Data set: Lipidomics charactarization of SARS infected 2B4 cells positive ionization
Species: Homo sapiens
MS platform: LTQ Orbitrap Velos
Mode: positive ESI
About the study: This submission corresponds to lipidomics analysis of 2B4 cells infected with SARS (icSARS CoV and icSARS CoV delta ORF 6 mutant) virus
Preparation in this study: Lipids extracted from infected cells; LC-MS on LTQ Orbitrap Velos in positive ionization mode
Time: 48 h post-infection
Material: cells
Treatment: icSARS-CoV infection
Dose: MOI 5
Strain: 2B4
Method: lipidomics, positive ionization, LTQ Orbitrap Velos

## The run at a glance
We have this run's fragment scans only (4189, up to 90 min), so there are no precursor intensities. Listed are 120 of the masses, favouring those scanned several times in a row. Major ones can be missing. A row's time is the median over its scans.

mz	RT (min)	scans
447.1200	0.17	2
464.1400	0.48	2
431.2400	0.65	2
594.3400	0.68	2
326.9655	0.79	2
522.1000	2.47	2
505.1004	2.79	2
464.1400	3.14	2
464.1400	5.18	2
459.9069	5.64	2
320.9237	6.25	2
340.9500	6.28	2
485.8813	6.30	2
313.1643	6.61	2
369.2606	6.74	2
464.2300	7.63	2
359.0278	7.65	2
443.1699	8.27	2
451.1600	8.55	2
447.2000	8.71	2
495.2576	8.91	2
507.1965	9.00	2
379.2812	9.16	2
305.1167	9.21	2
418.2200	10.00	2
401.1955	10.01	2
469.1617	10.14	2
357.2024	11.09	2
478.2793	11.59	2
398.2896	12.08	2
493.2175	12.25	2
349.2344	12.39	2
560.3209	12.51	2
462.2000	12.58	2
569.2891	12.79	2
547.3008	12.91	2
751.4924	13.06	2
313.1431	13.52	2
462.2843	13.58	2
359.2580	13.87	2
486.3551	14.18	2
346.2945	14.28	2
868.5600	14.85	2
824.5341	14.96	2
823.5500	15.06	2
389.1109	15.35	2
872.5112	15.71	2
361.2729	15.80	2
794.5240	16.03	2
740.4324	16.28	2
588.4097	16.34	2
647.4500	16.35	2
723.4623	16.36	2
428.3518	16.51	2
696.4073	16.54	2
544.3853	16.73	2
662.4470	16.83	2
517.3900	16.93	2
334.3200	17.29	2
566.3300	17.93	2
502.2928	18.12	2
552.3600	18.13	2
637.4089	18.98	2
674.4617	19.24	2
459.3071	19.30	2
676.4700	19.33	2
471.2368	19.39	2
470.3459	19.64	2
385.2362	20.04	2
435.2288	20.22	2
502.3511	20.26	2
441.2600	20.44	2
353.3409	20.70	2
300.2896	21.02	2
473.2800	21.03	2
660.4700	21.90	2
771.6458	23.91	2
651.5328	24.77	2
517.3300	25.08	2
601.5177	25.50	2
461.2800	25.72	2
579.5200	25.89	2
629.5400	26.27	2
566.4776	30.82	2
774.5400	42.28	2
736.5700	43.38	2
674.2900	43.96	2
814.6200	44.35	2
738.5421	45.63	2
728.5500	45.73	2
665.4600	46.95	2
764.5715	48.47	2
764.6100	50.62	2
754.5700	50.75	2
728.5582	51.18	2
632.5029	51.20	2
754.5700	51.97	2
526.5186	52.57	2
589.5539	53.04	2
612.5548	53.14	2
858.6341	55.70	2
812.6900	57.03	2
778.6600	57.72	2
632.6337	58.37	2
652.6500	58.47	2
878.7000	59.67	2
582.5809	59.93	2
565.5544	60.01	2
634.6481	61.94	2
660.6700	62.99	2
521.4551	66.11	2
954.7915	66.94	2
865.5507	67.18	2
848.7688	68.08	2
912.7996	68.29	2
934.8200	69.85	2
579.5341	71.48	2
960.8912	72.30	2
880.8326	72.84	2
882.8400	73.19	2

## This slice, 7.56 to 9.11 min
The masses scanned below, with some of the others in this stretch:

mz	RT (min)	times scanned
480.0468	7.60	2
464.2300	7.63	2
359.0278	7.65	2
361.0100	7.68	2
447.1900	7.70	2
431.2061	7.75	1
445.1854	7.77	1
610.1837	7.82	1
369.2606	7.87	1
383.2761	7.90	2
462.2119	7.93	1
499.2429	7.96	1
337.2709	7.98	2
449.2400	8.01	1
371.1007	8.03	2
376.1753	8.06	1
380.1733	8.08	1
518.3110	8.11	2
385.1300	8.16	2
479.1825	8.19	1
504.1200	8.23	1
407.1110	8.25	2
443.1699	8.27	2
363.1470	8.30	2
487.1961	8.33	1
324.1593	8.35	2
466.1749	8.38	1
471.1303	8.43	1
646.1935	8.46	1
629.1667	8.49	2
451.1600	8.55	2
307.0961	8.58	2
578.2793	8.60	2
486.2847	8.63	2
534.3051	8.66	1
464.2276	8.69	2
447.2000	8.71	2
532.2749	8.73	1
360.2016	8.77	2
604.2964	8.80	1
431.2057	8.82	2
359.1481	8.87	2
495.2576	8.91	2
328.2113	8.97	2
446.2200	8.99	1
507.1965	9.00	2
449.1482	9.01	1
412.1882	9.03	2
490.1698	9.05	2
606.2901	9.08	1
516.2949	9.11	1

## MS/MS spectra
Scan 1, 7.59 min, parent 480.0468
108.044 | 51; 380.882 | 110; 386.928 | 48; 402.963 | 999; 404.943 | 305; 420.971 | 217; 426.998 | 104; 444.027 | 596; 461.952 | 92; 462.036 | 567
Likely inorganic or metal-containing ion.

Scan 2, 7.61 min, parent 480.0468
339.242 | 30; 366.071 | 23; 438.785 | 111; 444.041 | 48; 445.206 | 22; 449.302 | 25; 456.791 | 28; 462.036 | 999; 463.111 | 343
Likely inorganic or metal-containing ion. A better scan would help confirm this.

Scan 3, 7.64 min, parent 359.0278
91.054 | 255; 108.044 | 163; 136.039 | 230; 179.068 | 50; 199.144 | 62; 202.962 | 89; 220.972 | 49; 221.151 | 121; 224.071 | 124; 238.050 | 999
Low-mass fragments fit 108.044 C6H6NO+, 91.054 C7H7+. Possible markers: 91.054 (benzyl or tropylium). Formula candidates: C14H16ClN2O3S2+, score 0.18. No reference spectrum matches.

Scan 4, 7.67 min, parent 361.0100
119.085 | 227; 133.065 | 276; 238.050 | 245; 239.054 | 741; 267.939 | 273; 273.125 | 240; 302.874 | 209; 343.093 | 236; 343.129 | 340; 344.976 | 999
Low-mass fragments fit 119.085 C9H11+. No confident formula. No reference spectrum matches.

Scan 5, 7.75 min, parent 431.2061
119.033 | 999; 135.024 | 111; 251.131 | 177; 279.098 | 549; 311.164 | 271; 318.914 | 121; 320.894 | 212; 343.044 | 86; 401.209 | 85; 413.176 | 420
Ion formula C24H31O7+; adduct and structure open. A better scan would help confirm this. Much of the strong signal is not assigned to this ion.

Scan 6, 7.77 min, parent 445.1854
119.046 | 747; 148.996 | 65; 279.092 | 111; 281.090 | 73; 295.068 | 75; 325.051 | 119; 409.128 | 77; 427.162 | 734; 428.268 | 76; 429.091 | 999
Ion formula C24H29O8+; adduct and structure open. A better scan would help confirm this. Much of the strong signal is not assigned to this ion.

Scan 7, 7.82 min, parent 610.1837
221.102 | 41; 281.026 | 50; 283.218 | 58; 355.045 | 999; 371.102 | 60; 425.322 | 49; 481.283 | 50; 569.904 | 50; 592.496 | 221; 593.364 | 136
Likely siloxane background ion. A better scan would help confirm this.

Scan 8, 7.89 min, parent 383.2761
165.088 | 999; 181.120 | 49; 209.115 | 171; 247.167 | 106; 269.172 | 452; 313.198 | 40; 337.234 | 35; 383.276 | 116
Formula candidates: C20H40NaO5+, score 0.09. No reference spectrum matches.

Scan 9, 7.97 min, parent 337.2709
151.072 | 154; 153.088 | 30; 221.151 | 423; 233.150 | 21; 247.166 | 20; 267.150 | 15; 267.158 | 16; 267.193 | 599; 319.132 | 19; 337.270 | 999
Formula candidates: C19H38NaO3+, score 0.13. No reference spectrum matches.

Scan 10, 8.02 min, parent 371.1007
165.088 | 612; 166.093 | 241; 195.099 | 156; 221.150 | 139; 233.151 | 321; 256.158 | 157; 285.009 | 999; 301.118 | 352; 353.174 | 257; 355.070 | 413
No confident formula. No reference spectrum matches.

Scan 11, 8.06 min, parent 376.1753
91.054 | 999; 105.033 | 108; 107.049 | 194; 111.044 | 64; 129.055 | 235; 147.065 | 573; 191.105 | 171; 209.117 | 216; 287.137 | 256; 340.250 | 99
Tentative composition C20H26NO6+.
Annotated peaks:
- m/z 91.054 C7H7+
- m/z 105.033 C7H5O+
- m/z 107.049 C7H7O+
- m/z 111.044 C6H7O2+
- m/z 129.055 C6H9O3+
- m/z 147.065 C6H11O4+
- m/z 209.117 C12H17O3+
- m/z 287.137 C13H21NO6+•

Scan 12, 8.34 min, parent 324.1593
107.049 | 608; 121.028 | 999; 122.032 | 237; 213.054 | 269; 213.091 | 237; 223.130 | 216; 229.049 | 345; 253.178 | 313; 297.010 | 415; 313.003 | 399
Tentative composition C20H22NO3+. A better scan would help confirm this.

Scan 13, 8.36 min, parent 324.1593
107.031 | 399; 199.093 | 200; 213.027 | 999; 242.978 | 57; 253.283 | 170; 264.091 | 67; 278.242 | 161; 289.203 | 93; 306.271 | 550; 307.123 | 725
Tentative composition C20H22NO3+. A better scan would help confirm this. Much of the strong signal is not assigned to this ion.

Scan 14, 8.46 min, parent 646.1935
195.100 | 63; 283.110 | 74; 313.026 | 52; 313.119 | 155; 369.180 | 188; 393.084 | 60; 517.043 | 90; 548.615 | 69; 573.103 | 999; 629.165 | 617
Losses from the precursor: NH3 to 629.165. Formula candidates: C23H40N3O14S2+, score 0.16. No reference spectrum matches.

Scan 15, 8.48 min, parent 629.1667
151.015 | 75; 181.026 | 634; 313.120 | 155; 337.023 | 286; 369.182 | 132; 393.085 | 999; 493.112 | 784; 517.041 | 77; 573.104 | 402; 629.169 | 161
Losses from the precursor: C4H8 to 573.104. Formula candidates: C20H38O20P+, score 0.67; C25H34NaO17+, score 0.24. The first would be C20H37O20P as [M+H]+. If C20H38O20P+: fragments: 573.104 C16H30O20P+, 517.041 C12H22O20P+, 493.112 C19H26O13P+, 393.085 C11H21O15+, 313.120 C15H22O5P+, 181.026 C5H10O5P+, 151.015 C4H8O4P+. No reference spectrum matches.

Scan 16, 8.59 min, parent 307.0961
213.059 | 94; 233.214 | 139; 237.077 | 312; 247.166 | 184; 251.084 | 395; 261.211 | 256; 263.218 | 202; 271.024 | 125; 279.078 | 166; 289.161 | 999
Ion formula C19H15O4+; adduct and structure open. A better scan would help confirm this. Much of the strong signal is not assigned to this ion.

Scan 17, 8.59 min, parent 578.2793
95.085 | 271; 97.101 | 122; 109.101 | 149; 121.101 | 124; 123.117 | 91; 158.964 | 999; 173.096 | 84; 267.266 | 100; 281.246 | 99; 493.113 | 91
Low-mass fragments fit 123.117 C9H15+, 121.101 C9H13+, 109.101 C8H13+, 97.101 C7H13+, 95.085 C7H11+. No confident formula. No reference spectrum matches.

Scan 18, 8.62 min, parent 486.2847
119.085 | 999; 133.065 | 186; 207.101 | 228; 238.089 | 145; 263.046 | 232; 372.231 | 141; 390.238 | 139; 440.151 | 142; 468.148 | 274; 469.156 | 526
Low-mass fragments fit 119.085 C9H11+. No confident formula. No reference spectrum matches.

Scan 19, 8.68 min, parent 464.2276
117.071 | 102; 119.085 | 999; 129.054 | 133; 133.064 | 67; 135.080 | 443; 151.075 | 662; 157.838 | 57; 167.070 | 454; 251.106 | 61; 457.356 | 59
Tentative composition C24H34NO8+.
Annotated peaks:
- m/z 117.071 C9H9+
- m/z 119.085 C9H11+
- m/z 129.054 C6H9O3+
- m/z 133.064 C9H9O+
- m/z 135.080 C9H11O+
- m/z 151.075 C9H11O2+
- m/z 167.070 C9H11O3+
- m/z 251.106 C17H15O2+

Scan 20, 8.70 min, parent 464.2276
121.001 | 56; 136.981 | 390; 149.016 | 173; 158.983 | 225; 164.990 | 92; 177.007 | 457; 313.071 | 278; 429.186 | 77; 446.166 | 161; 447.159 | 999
Tentative composition C24H34NO8+. A better scan would help confirm this. Much of the strong signal is not assigned to this ion.

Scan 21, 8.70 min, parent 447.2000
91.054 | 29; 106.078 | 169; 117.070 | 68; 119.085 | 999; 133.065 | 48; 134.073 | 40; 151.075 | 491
C24H31O8+; most likely C24H30O8 as [M+H]+. No structure assigned.
Structure candidates for C24H30O8 [M+H]+, most likely first:
- COc1ccc(C2OC3COC(c4ccc(C)c(C)c4)OC3C(C(O)CO)O2)cc1OC, p=0.12
- COc1ccc(C2OCC3OC(c4ccc(C)c(C)c4)OC(C(O)CO)C3O2)cc1OC, p=0.09
- none of these, p=0.79
Annotated peaks:
- m/z 106.078 C8H10+•
- m/z 117.070 C9H9+
- m/z 119.085 C9H11+
- m/z 133.065 C9H9O+
- m/z 151.075 C9H11O2+

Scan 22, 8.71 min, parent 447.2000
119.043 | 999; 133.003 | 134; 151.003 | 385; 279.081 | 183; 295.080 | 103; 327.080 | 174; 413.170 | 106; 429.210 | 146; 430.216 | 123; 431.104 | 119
Ion formula C24H31O8+; adduct and structure open. A better scan would help confirm this. Much of the strong signal is not assigned to this ion.

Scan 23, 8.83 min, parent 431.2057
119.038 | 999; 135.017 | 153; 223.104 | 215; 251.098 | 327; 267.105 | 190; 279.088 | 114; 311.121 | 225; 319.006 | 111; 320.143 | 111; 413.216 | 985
Ion formula C24H31O7+; adduct and structure open. A better scan would help confirm this. Much of the strong signal is not assigned to this ion.

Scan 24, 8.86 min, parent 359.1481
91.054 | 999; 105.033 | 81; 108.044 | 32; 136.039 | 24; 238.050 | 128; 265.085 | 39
C20H23O6+; most likely C20H22O6 as [M+H]+. No structure assigned.
Annotated peaks:
- m/z 91.054 C7H7+
- m/z 105.033 C7H5O+

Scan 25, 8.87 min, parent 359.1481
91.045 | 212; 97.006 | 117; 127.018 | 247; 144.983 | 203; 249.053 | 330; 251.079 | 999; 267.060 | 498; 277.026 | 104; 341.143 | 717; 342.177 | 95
Ion formula C20H23O6+; adduct and structure open. A better scan would help confirm this. Much of the strong signal is not assigned to this ion.

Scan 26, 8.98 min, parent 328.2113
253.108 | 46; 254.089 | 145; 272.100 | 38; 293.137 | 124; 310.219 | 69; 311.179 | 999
Ion formula C17H30NO5+; adduct and structure open. A better scan would help confirm this. Much of the strong signal is not assigned to this ion.

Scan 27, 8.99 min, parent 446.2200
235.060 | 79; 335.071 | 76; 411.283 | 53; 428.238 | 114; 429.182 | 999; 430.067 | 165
Formula candidates: C21H36NO7S+, score 0.09. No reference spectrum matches.

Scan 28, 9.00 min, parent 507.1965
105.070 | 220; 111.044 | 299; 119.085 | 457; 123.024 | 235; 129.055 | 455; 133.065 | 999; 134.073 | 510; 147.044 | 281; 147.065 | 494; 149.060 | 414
Low-mass fragments fit 129.055 C6H9O3+, 119.085 C9H11+, 111.044 C6H7O2+, 105.070 C8H9+. Formula candidates: C24H31N2O10+, score 0.25. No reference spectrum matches.

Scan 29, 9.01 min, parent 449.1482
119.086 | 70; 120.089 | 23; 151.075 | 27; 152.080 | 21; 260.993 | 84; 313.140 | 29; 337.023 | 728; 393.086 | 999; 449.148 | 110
Tentative composition C19H31O8P2+. A better scan would help confirm this.
Structure candidates for C19H30O8P2 [M+H]+, most likely first:
- CC(C)(C)c1ccc(OP2(=O)OCC3(COP(=O)(O)OC3)CO2)c(C(C)(C)C)c1, p=0.32
- none of these, p=0.68
Annotated peaks:
- m/z 119.086 C9H11+
- m/z 260.993 C5H11O8P2+
- m/z 337.023 C11H15O8P2+
- m/z 393.086 C15H23O8P2+ (loss of C4H8)
- m/z 449.148 C19H31O8P2+ precursor

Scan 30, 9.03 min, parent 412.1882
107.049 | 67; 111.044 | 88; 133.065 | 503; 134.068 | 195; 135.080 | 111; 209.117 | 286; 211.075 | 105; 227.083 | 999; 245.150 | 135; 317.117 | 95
Likely CC(C)(c1ccc(OCC(O)CO)cc1)c1ccc(OCC(O)CCl)cc1 (C21H27ClO5, [M+NH4]+).
Structure candidates for C21H27ClO5 [M+NH4]+, most likely first:
- CC(C)(c1ccc(OCC(O)CO)cc1)c1ccc(OCC(O)CCl)cc1, p=0.84
- none of these, p=0.16
Annotated peaks:
- m/z 107.049 C7H7O+
- m/z 111.044 C6H7O2+
- m/z 133.065 C9H9O+
- m/z 135.080 C9H11O+
- m/z 209.117 C12H17O3+ (piece *C(C)(C)c1ccc(OCC(O)CO)cc1)
- m/z 211.075 C14H11O2+
- m/z 227.083 C12H16ClO2+ (piece *C(C)(C)c1ccc(OCC(O)CCl)cc1)

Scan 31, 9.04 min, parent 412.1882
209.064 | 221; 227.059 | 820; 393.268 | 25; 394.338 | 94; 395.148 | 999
Ion formula C21H31ClNO5+; adduct and structure open. A better scan would help confirm this. Much of the strong signal is not assigned to this ion.

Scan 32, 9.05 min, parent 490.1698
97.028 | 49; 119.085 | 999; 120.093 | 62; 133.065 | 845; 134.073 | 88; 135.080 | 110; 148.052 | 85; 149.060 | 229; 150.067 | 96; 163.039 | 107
Formula candidates: C24H28NO10+, score 0.89. If C24H28NO10+: peaks explained: 163.039 C9H7O3+, 149.060 C9H9O2+, 135.080 C9H11O+, 133.065 C9H9O+, 119.085 C9H11+, 97.028 C5H5O2+. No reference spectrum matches.

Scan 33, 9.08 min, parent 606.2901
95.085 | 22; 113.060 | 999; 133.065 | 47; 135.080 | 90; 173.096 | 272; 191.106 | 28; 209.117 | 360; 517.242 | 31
C31H44NO11+; most likely C31H40O11 as [M+NH4]+. No structure assigned. Class: Benzene and substituted derivatives.
Annotated peaks:
- m/z 113.060 C6H9O2+
- m/z 133.065 C9H9O+
- m/z 135.080 C9H11O+
- m/z 173.096 C12H13O+
- m/z 209.117 C12H17O3+

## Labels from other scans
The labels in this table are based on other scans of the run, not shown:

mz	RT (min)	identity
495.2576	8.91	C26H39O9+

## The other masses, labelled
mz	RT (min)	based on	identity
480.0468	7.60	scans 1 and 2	probably an inorganic or metal-containing ion
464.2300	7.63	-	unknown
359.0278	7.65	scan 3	unknown
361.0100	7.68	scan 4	unknown
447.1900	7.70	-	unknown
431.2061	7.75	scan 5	probably C24H31O7+ (the spectrum may be mixed)
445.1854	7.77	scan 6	probably C24H29O8+ (the spectrum may be mixed)
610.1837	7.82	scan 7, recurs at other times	probably a siloxane background ion (perhaps background, or a peak's tail)
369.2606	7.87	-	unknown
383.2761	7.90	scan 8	unknown
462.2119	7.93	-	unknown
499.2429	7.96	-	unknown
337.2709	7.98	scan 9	unknown
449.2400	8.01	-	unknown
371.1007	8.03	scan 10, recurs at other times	unknown (perhaps background, or a peak's tail)
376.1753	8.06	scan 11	tentatively C20H26NO6+
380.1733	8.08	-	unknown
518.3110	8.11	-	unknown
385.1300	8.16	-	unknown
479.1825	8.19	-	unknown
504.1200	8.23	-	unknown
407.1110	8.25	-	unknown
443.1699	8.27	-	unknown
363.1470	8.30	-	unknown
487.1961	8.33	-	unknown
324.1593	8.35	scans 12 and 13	tentatively C20H22NO3+
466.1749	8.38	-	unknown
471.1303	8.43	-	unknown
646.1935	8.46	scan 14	unknown
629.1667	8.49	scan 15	unknown
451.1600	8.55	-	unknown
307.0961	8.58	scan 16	probably C19H15O4+ (the spectrum may be mixed)
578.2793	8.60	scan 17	unknown
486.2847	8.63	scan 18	unknown
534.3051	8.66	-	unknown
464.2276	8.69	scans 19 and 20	tentatively C24H34NO8+
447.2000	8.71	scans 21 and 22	probably C24H30O8 [M+H]+
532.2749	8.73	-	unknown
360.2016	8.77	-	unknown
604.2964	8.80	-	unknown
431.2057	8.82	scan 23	probably C24H31O7+ (the spectrum may be mixed)
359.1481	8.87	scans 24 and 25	probably C20H22O6 [M+H]+
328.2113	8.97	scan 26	probably C17H30NO5+ (the spectrum may be mixed)
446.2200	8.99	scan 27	unknown
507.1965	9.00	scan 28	unknown
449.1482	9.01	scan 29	tentatively C19H31O8P2+
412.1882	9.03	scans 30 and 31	likely CC(C)(c1ccc(OCC(O)CO)cc1)c1ccc(OCC(O)CCl)cc1, C21H27ClO5 [M+NH4]+
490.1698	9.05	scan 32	unknown
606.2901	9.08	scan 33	probably C31H40O11 [M+NH4]+
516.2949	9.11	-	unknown